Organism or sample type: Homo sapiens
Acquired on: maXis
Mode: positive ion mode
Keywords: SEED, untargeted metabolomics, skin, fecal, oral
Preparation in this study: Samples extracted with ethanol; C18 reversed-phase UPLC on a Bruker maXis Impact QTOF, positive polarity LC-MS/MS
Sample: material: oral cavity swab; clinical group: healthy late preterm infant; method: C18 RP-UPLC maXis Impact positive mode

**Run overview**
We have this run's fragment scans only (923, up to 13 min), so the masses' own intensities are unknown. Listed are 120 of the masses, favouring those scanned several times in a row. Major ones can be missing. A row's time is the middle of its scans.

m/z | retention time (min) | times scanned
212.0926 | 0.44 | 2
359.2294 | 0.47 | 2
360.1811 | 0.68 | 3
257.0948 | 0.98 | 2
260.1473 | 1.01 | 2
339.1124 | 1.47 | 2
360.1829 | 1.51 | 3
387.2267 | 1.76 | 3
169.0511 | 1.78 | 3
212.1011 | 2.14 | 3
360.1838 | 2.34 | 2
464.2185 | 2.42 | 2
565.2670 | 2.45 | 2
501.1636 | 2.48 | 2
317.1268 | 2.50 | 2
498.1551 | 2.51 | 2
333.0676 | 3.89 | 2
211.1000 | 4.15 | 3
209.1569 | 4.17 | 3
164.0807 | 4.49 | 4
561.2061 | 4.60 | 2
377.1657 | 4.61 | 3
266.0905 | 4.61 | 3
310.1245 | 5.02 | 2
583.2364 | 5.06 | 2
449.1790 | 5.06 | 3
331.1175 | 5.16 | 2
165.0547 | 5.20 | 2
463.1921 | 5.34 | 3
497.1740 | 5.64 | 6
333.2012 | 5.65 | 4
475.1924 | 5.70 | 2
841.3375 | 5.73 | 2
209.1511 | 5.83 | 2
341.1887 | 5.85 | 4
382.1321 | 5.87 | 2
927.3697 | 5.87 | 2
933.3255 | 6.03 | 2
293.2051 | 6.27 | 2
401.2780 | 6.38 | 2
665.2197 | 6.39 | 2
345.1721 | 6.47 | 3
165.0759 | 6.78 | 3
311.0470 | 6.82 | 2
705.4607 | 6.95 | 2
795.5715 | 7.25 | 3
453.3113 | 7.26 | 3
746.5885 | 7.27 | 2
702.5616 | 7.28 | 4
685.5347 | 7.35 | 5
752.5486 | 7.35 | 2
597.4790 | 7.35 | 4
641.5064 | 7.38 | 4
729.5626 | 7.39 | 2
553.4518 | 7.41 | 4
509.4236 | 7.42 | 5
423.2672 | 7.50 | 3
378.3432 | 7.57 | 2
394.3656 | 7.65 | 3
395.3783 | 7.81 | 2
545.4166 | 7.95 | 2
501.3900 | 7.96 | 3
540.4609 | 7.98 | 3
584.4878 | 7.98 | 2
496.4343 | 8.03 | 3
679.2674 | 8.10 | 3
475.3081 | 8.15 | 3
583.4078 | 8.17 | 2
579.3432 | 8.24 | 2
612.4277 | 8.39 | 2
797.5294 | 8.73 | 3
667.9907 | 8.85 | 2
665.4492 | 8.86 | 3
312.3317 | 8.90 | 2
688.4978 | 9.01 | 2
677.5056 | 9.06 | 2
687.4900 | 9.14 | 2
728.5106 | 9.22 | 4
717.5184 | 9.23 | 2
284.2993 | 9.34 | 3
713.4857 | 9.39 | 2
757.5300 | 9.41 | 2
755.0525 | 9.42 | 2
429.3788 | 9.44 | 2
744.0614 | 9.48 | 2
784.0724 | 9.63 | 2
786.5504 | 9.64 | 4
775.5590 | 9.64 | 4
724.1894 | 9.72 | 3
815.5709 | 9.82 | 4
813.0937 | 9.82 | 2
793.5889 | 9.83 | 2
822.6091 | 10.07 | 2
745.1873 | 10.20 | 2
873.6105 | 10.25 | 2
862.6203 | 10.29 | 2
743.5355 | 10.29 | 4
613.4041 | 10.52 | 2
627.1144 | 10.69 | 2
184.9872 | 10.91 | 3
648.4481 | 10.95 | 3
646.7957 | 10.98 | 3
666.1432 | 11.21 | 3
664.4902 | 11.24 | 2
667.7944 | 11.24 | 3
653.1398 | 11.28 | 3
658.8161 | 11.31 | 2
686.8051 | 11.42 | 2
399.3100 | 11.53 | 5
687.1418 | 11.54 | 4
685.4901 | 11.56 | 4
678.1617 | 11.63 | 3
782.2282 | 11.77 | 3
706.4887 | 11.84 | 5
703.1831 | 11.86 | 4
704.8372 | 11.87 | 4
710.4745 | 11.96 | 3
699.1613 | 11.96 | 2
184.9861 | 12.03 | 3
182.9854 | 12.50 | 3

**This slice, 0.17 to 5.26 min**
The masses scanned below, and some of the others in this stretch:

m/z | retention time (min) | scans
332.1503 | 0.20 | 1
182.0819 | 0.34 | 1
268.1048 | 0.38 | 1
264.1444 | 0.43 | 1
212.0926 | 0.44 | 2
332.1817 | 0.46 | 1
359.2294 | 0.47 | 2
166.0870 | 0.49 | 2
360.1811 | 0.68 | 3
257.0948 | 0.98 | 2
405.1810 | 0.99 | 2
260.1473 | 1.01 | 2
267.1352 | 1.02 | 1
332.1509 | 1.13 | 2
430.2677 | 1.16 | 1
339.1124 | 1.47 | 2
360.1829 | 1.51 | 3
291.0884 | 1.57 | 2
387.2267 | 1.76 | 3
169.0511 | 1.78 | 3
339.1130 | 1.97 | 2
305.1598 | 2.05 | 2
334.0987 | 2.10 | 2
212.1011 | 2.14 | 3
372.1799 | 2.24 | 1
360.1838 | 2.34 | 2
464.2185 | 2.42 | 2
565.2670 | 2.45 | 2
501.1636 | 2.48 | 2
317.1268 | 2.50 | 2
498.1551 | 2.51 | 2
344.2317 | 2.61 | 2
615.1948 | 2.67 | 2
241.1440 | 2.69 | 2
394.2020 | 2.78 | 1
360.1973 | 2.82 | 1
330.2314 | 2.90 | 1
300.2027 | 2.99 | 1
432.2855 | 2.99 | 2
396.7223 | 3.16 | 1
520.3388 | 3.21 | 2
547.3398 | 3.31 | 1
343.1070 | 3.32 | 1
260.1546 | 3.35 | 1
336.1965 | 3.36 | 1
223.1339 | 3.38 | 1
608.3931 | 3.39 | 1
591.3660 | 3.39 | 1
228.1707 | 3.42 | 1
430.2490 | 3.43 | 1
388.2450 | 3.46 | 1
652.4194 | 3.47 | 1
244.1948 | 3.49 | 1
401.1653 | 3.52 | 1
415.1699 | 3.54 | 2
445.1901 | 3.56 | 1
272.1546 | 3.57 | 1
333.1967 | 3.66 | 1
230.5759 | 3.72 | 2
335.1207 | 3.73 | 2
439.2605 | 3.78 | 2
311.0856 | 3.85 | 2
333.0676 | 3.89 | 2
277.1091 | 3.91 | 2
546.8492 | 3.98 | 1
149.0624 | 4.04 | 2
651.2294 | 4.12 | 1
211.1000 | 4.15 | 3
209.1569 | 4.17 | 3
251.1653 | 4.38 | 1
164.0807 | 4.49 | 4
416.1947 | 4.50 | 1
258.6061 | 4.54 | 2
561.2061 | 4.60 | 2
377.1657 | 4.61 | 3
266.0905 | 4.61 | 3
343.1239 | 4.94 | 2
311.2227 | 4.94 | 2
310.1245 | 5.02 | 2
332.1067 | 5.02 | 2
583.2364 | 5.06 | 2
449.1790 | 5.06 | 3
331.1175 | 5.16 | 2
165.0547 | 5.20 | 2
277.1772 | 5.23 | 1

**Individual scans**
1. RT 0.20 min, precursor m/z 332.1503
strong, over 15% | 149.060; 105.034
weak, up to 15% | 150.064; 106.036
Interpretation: Fragments: 149.060 C9H9O2+, 105.034 C7H5O+. Diethylene glycol dibenzoate, O=C(OCCOCCOC(=O)c1ccccc1)c1ccccc1; C18H18O5, [M+NH4]+. No standard was run. Class: Benzene and substituted derivatives.
Structure candidates for C18H18O5 [M+NH4]+, most likely first:
- Diethylene glycol dibenzoate, O=C(OCCOCCOC(=O)c1ccccc1)c1ccccc1 0.97
- none of these 0.03

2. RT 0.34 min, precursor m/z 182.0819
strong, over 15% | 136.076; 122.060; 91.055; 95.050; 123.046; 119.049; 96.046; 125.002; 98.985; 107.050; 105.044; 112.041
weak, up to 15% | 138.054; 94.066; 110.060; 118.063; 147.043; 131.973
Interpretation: C9H12NO3+; most likely C9H11NO3 as [M+H]+. No structure assigned.

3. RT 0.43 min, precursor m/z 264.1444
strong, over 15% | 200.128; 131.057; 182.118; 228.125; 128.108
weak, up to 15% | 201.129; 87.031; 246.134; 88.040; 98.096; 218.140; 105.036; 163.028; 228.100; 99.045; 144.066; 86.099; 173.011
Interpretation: Fragments: 228.125 C11H18NO4+, 200.128 C10H18NO3+, 182.118 C10H16NO2+, 128.108 C7H14NO+. C11H22NO6+; most likely C11H21NO6 as [M+H]+. No structure assigned. Class: Carboxylic acids and derivatives.
Structure candidates for C11H21NO6 [M+H]+, most likely first:
- CC(C)CC(NCC(=O)C(O)C(O)CO)C(=O)O 0.19
- CC(C)CC(NCC1(O)OCC(O)C1O)C(=O)O (in silico) 0.16
- none of these 0.65

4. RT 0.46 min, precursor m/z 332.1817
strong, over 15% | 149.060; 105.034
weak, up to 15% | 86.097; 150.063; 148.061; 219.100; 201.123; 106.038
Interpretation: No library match. Tentative formulas, best first: C14H26N3O6+ 0.16. Low-mass fragments fit 86.097 C5H12N+.

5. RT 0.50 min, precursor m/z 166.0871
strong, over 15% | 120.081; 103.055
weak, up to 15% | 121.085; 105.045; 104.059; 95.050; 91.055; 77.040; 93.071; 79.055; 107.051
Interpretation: Assigned ions: 120.081 C8H10N+, 103.055 C8H7+, 95.050 C6H7O+. Putatively Phenylalanine (C9H11NO2, [M+H]+): OC(=O)C(N)Cc1ccccc1. Compound class: Organic acids and derivatives > Carboxylic acids and derivatives.

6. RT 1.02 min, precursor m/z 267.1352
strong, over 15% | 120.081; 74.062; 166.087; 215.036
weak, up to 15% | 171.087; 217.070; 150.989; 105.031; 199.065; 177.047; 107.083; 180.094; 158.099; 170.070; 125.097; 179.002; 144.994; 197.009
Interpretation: Peaks explained: 166.087 C9H12NO2+, 120.081 C8H10N+, 105.031 C2H5N2O3+, 74.062 C3H8NO+. Tentatively H-Thr-Phe-OH, CC(O)C(N)C(=O)NC(Cc1ccccc1)C(=O)O or a related isomer (C13H18N2O4, [M+H]+). Class: Carboxylic acids and derivatives.
Structure candidates for C13H18N2O4 [M+H]+, most likely first:
- H-Thr-Phe-OH, CC(O)C(N)C(=O)NC(Cc1ccccc1)C(=O)O 0.36
- none of these 0.64

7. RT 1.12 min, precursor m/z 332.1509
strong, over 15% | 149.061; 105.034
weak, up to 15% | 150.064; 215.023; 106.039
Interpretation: Fragments: 149.061 C9H9O2+, 105.034 C7H5O+. Diethylene glycol dibenzoate, O=C(OCCOCCOC(=O)c1ccccc1)c1ccccc1; C18H18O5, [M+NH4]+. No standard was run. Class: Benzene and substituted derivatives.
Structure candidates for C18H18O5 [M+NH4]+, most likely first:
- Diethylene glycol dibenzoate, O=C(OCCOCCOC(=O)c1ccccc1)c1ccccc1 0.97
- none of these 0.03

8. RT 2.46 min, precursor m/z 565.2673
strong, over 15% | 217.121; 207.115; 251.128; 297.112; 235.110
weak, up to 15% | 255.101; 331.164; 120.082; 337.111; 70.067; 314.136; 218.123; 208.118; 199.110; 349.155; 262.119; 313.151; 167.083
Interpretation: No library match. Tentative formulas, best first: C30H37N4O7+ 0.23. Low-mass fragments fit 70.067 C4H8N+.

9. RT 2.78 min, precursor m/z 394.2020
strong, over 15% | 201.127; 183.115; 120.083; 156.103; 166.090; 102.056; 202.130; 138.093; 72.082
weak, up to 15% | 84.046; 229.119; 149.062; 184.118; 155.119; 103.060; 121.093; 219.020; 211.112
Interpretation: Fragment formulas: 201.127 C14H17O+, 120.083 C8H10N+. [M+H]+ of C19H27N3O6; probably Glu-Val-Phe, CC(C)C(NC(=O)C(N)CCC(=O)O)C(=O)NC(Cc1ccccc1)C(=O)O or a near isomer. Class: Polypeptides.

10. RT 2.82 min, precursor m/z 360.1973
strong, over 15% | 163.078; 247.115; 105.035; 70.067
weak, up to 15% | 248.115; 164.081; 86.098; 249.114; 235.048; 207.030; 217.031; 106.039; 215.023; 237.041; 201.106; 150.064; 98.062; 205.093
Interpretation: C16H30N3O4S+; most likely C16H29N3O4S as [M+H]+. No structure assigned. This scan alone may not settle the call.

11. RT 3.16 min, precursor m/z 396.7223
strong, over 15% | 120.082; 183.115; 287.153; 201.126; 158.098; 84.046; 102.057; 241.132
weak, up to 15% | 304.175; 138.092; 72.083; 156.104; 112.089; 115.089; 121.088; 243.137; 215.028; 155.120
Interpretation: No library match. No confident formula. Low-mass fragments fit 155.120 C8H15N2O+, 115.089 C5H11N2O+, 84.046 C4H6NO+.

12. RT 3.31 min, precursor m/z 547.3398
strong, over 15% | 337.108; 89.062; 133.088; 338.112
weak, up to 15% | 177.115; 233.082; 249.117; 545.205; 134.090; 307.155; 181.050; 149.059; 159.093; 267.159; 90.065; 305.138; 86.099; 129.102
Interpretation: Tentative composition C24H51O13+. This scan alone may not settle the call. Much of the strong signal is not assigned to this ion.

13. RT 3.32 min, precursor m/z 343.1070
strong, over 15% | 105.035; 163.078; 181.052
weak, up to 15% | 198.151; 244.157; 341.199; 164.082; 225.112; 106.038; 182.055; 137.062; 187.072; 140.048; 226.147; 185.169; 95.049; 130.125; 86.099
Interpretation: Assigned product ions: 225.112 C12H17O4+, 181.052 C9H9O4+, 163.078 C10H11O2+, 105.035 C7H5O+. Tentatively COc1cc(C(=O)OCC2OC(O)C(O)C(O)C2O)cc(OC)c1O or a related isomer (C15H20O10, [M+H-H2O]+).
Structure candidates for C15H20O10 [M+H-H2O]+, most likely first:
- COc1cc(C(=O)OCC2OC(O)C(O)C(O)C2O)cc(OC)c1O 0.29
- Benzoic acid + 1O, 2MeO, O-Hex, COc1cc(C(=O)OC2OC(CO)C(O)C(O)C2O)cc(OC)c1O 0.08
- COc1cc(C(=O)OC2C(O)OC(CO)C(O)C2O)cc(OC)c1O 0.05
- COc1cc(C(=O)OC2C(O)C(O)OC(CO)C2O)cc(OC)c1O (in silico) 0.04
- none of these 0.54

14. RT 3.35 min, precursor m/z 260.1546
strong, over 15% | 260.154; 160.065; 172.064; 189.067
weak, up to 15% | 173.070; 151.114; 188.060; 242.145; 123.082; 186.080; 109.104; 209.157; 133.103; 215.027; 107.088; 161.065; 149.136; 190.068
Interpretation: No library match. No confident formula. Losses from the precursor: H2O to 242.145. Low-mass fragments fit 123.082 C8H11O+.

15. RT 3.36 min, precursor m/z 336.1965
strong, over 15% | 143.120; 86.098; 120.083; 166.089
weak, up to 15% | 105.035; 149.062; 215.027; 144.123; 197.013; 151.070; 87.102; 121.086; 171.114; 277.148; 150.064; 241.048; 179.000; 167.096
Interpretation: Assigned product ions: 166.089 C9H12NO2+, 143.120 C7H15N2O+, 120.083 C8H10N+, 86.098 C5H12N+. C17H26N3O4+; most likely C17H25N3O4 as [M+H]+. No structure assigned.

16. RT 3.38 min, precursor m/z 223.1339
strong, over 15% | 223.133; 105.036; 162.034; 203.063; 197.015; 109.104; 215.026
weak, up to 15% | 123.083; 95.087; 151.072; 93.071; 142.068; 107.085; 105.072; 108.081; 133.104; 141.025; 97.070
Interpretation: Tentative composition C13H19O3+. This scan alone may not settle the call. Much of the strong signal is not assigned to this ion.

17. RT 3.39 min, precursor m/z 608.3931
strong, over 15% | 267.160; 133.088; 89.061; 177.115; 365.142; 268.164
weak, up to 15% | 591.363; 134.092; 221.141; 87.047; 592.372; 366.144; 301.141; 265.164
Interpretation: Tentative composition C26H58NO14+. This scan alone may not settle the call.

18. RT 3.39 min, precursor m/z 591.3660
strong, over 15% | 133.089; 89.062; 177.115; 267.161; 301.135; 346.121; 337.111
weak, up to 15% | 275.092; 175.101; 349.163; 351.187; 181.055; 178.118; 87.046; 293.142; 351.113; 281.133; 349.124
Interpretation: Tentative composition C26H55O14+. This scan alone may not settle the call. Much of the strong signal is not assigned to this ion.

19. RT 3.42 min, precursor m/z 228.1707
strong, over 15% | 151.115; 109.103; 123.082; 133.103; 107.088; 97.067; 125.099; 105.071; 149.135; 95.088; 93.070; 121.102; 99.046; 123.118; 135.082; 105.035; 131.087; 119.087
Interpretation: C13H23O3+; most likely C13H22O3 as [M+H]+. No structure assigned. The selected precursor is its M+1 isotope peak.

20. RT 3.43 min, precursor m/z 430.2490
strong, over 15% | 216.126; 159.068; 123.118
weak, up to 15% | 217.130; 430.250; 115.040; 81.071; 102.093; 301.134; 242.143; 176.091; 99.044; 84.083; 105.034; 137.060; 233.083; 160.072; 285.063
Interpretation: Peaks explained: 216.126 C10H18NO4+, 176.091 C7H14NO4+, 123.118 C9H15+, 115.040 C5H7O3+, 102.093 C5H12NO+, 81.071 C6H9+. [M+H]+ of C21H35NO8, probably COC(=O)CCC(=O)OCCN1C(C)(C)CC(OC(=O)CCC(=O)OC)CC1(C)C. Class: Carboxylic acids and derivatives.
Structure candidates for C21H35NO8 [M+H]+, most likely first:
- COC(=O)CCC(=O)OCCN1C(C)(C)CC(OC(=O)CCC(=O)OC)CC1(C)C 0.77
- none of these 0.23

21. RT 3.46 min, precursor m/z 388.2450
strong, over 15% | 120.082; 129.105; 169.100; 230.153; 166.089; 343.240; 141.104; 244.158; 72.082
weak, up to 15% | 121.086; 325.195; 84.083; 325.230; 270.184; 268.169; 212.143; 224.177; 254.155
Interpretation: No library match. No confident formula. Low-mass fragments fit 84.083 C5H10N+, 72.082 C4H10N+.

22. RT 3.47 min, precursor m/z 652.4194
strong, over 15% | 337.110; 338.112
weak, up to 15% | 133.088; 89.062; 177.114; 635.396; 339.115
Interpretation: Tentative composition C28H62NO15+.

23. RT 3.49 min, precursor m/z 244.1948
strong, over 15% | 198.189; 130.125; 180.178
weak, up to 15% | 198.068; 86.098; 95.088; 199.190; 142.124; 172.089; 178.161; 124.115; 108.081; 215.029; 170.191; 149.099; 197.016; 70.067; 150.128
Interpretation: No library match. No confident formula. Losses from the precursor: CH2O2 to 198.189, CH2O2 + H2O to 180.178. Low-mass fragments fit 170.191 C11H24N+, 86.098 C5H12N+, 70.067 C4H8N+.

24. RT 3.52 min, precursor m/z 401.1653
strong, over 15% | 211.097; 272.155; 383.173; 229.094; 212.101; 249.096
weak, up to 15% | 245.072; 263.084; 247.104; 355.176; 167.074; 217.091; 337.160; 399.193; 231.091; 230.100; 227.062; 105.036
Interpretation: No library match. Tentative formulas, best first: C20H25N4O3S+ 0.16.

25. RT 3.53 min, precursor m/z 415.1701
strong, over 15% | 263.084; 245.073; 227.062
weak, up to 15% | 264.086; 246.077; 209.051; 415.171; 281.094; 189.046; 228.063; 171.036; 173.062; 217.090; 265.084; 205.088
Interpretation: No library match. Tentative formulas, best first: C22H27N2O4S+ 0.41.

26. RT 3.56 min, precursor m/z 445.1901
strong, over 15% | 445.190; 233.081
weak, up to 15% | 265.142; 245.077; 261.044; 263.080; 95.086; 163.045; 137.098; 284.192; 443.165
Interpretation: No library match. Tentative formulas, best first: C22H29N4O4S+ 0.19.

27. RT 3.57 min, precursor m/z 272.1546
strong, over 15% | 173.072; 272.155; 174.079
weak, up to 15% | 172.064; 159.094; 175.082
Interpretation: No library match. No confident formula.

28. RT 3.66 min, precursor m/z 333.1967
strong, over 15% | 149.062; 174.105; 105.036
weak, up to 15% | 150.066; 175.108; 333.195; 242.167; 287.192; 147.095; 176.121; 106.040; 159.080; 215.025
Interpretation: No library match. Tentative formulas, best first: C14H29N4O3S+ 0.14.

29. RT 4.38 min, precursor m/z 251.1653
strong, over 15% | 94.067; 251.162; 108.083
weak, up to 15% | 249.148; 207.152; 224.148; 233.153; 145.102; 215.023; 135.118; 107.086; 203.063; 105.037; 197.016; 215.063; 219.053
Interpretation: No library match. No confident formula.

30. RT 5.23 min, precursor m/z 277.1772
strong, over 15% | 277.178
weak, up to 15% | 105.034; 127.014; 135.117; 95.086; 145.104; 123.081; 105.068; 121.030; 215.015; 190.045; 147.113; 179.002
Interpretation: [M+H]+ of C17H24O3; best candidate, uncertain: shogaol, CCCCCC=CC(=O)CCc1ccc(O)c(OC)c1. This scan alone may not settle the call.
Structure candidates for C17H24O3 [M+H]+, most likely first:
- shogaol, CCCCCC=CC(=O)CCc1ccc(O)c(OC)c1 0.62
- none of these 0.38

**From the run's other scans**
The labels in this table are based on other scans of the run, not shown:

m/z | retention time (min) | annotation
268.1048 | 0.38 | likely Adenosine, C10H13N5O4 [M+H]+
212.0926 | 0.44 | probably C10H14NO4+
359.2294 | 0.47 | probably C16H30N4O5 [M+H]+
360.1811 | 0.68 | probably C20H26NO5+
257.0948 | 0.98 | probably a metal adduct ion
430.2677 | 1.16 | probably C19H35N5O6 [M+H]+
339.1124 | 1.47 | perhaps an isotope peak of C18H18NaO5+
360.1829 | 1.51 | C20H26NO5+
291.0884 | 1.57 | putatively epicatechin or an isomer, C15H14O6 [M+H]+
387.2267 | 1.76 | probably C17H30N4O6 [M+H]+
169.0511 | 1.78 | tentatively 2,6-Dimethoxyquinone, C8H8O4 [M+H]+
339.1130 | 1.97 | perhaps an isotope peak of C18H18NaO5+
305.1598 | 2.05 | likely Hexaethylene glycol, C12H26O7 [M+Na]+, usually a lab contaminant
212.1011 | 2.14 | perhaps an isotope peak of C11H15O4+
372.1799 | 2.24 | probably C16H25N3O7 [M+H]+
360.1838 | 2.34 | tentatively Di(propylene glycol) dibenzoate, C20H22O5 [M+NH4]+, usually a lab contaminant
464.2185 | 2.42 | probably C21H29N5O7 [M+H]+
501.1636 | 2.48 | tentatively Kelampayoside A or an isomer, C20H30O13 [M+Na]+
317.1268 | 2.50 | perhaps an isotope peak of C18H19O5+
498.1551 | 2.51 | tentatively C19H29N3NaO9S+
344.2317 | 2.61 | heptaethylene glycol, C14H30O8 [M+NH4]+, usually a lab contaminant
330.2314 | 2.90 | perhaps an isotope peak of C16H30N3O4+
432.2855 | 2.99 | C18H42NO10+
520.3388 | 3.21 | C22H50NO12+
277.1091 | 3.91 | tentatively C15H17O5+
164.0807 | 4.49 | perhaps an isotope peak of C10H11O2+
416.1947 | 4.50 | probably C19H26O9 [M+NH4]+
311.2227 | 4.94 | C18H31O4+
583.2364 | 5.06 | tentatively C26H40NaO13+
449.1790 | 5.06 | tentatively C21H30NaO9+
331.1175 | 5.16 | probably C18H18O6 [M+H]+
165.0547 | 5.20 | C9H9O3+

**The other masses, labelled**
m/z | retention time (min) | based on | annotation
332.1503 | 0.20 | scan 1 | Diethylene glycol dibenzoate, C18H18O5 [M+NH4]+, usually a lab contaminant
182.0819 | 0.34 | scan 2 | probably C9H11NO3 [M+H]+
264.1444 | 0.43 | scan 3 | probably C11H21NO6 [M+H]+
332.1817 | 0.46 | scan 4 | unassigned
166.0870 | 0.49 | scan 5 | putatively Phenylalanine, C9H11NO2 [M+H]+
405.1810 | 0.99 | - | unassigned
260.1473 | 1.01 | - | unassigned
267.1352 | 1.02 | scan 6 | tentatively H-Thr-Phe-OH or an isomer, C13H18N2O4 [M+H]+
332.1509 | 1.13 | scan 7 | Diethylene glycol dibenzoate, C18H18O5 [M+NH4]+, usually a lab contaminant
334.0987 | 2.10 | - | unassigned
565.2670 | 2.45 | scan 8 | unassigned
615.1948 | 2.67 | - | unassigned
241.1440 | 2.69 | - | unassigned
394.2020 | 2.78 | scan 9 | likely Glu-Val-Phe or an isomer, C19H27N3O6 [M+H]+
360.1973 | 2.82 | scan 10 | probably C16H29N3O4S [M+H]+
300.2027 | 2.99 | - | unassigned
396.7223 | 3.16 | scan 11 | unassigned
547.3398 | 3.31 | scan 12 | tentatively C24H51O13+ (the spectrum may be mixed)
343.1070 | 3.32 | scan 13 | tentatively COc1cc(C(=O)OCC2OC(O)C(O)C(O)C2O)cc(OC)c1O or an isomer, C15H20O10 [M+H-H2O]+
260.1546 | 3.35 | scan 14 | unassigned
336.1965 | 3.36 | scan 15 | probably C17H25N3O4 [M+H]+
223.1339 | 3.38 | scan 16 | tentatively C13H19O3+ (the spectrum may be mixed)
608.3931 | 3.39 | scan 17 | tentatively C26H58NO14+
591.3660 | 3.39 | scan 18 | tentatively C26H55O14+ (the spectrum may be mixed)
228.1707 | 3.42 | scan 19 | perhaps an isotope peak of C13H23O3+
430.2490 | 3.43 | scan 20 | likely COC(=O)CCC(=O)OCCN1C(C)(C)CC(OC(=O)CCC(=O)OC)CC1(C)C, C21H35NO8 [M+H]+, usually a lab contaminant
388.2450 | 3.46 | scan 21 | unassigned
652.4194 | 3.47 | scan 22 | tentatively C28H62NO15+
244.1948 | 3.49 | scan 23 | unassigned
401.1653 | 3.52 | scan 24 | unassigned
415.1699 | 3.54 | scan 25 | unassigned
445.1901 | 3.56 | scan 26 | unassigned
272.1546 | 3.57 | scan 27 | unassigned
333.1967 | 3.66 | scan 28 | unassigned
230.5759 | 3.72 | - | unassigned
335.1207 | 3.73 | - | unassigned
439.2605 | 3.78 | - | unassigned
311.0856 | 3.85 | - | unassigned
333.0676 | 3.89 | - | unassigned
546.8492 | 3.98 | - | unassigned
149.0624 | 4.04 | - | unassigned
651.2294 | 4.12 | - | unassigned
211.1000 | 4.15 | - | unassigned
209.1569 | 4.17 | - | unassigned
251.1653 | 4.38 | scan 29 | unassigned
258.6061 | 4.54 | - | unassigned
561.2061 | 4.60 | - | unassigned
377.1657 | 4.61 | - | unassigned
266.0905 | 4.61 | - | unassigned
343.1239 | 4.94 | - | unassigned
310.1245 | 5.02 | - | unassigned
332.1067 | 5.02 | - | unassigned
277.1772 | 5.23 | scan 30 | tentatively shogaol, C17H24O3 [M+H]+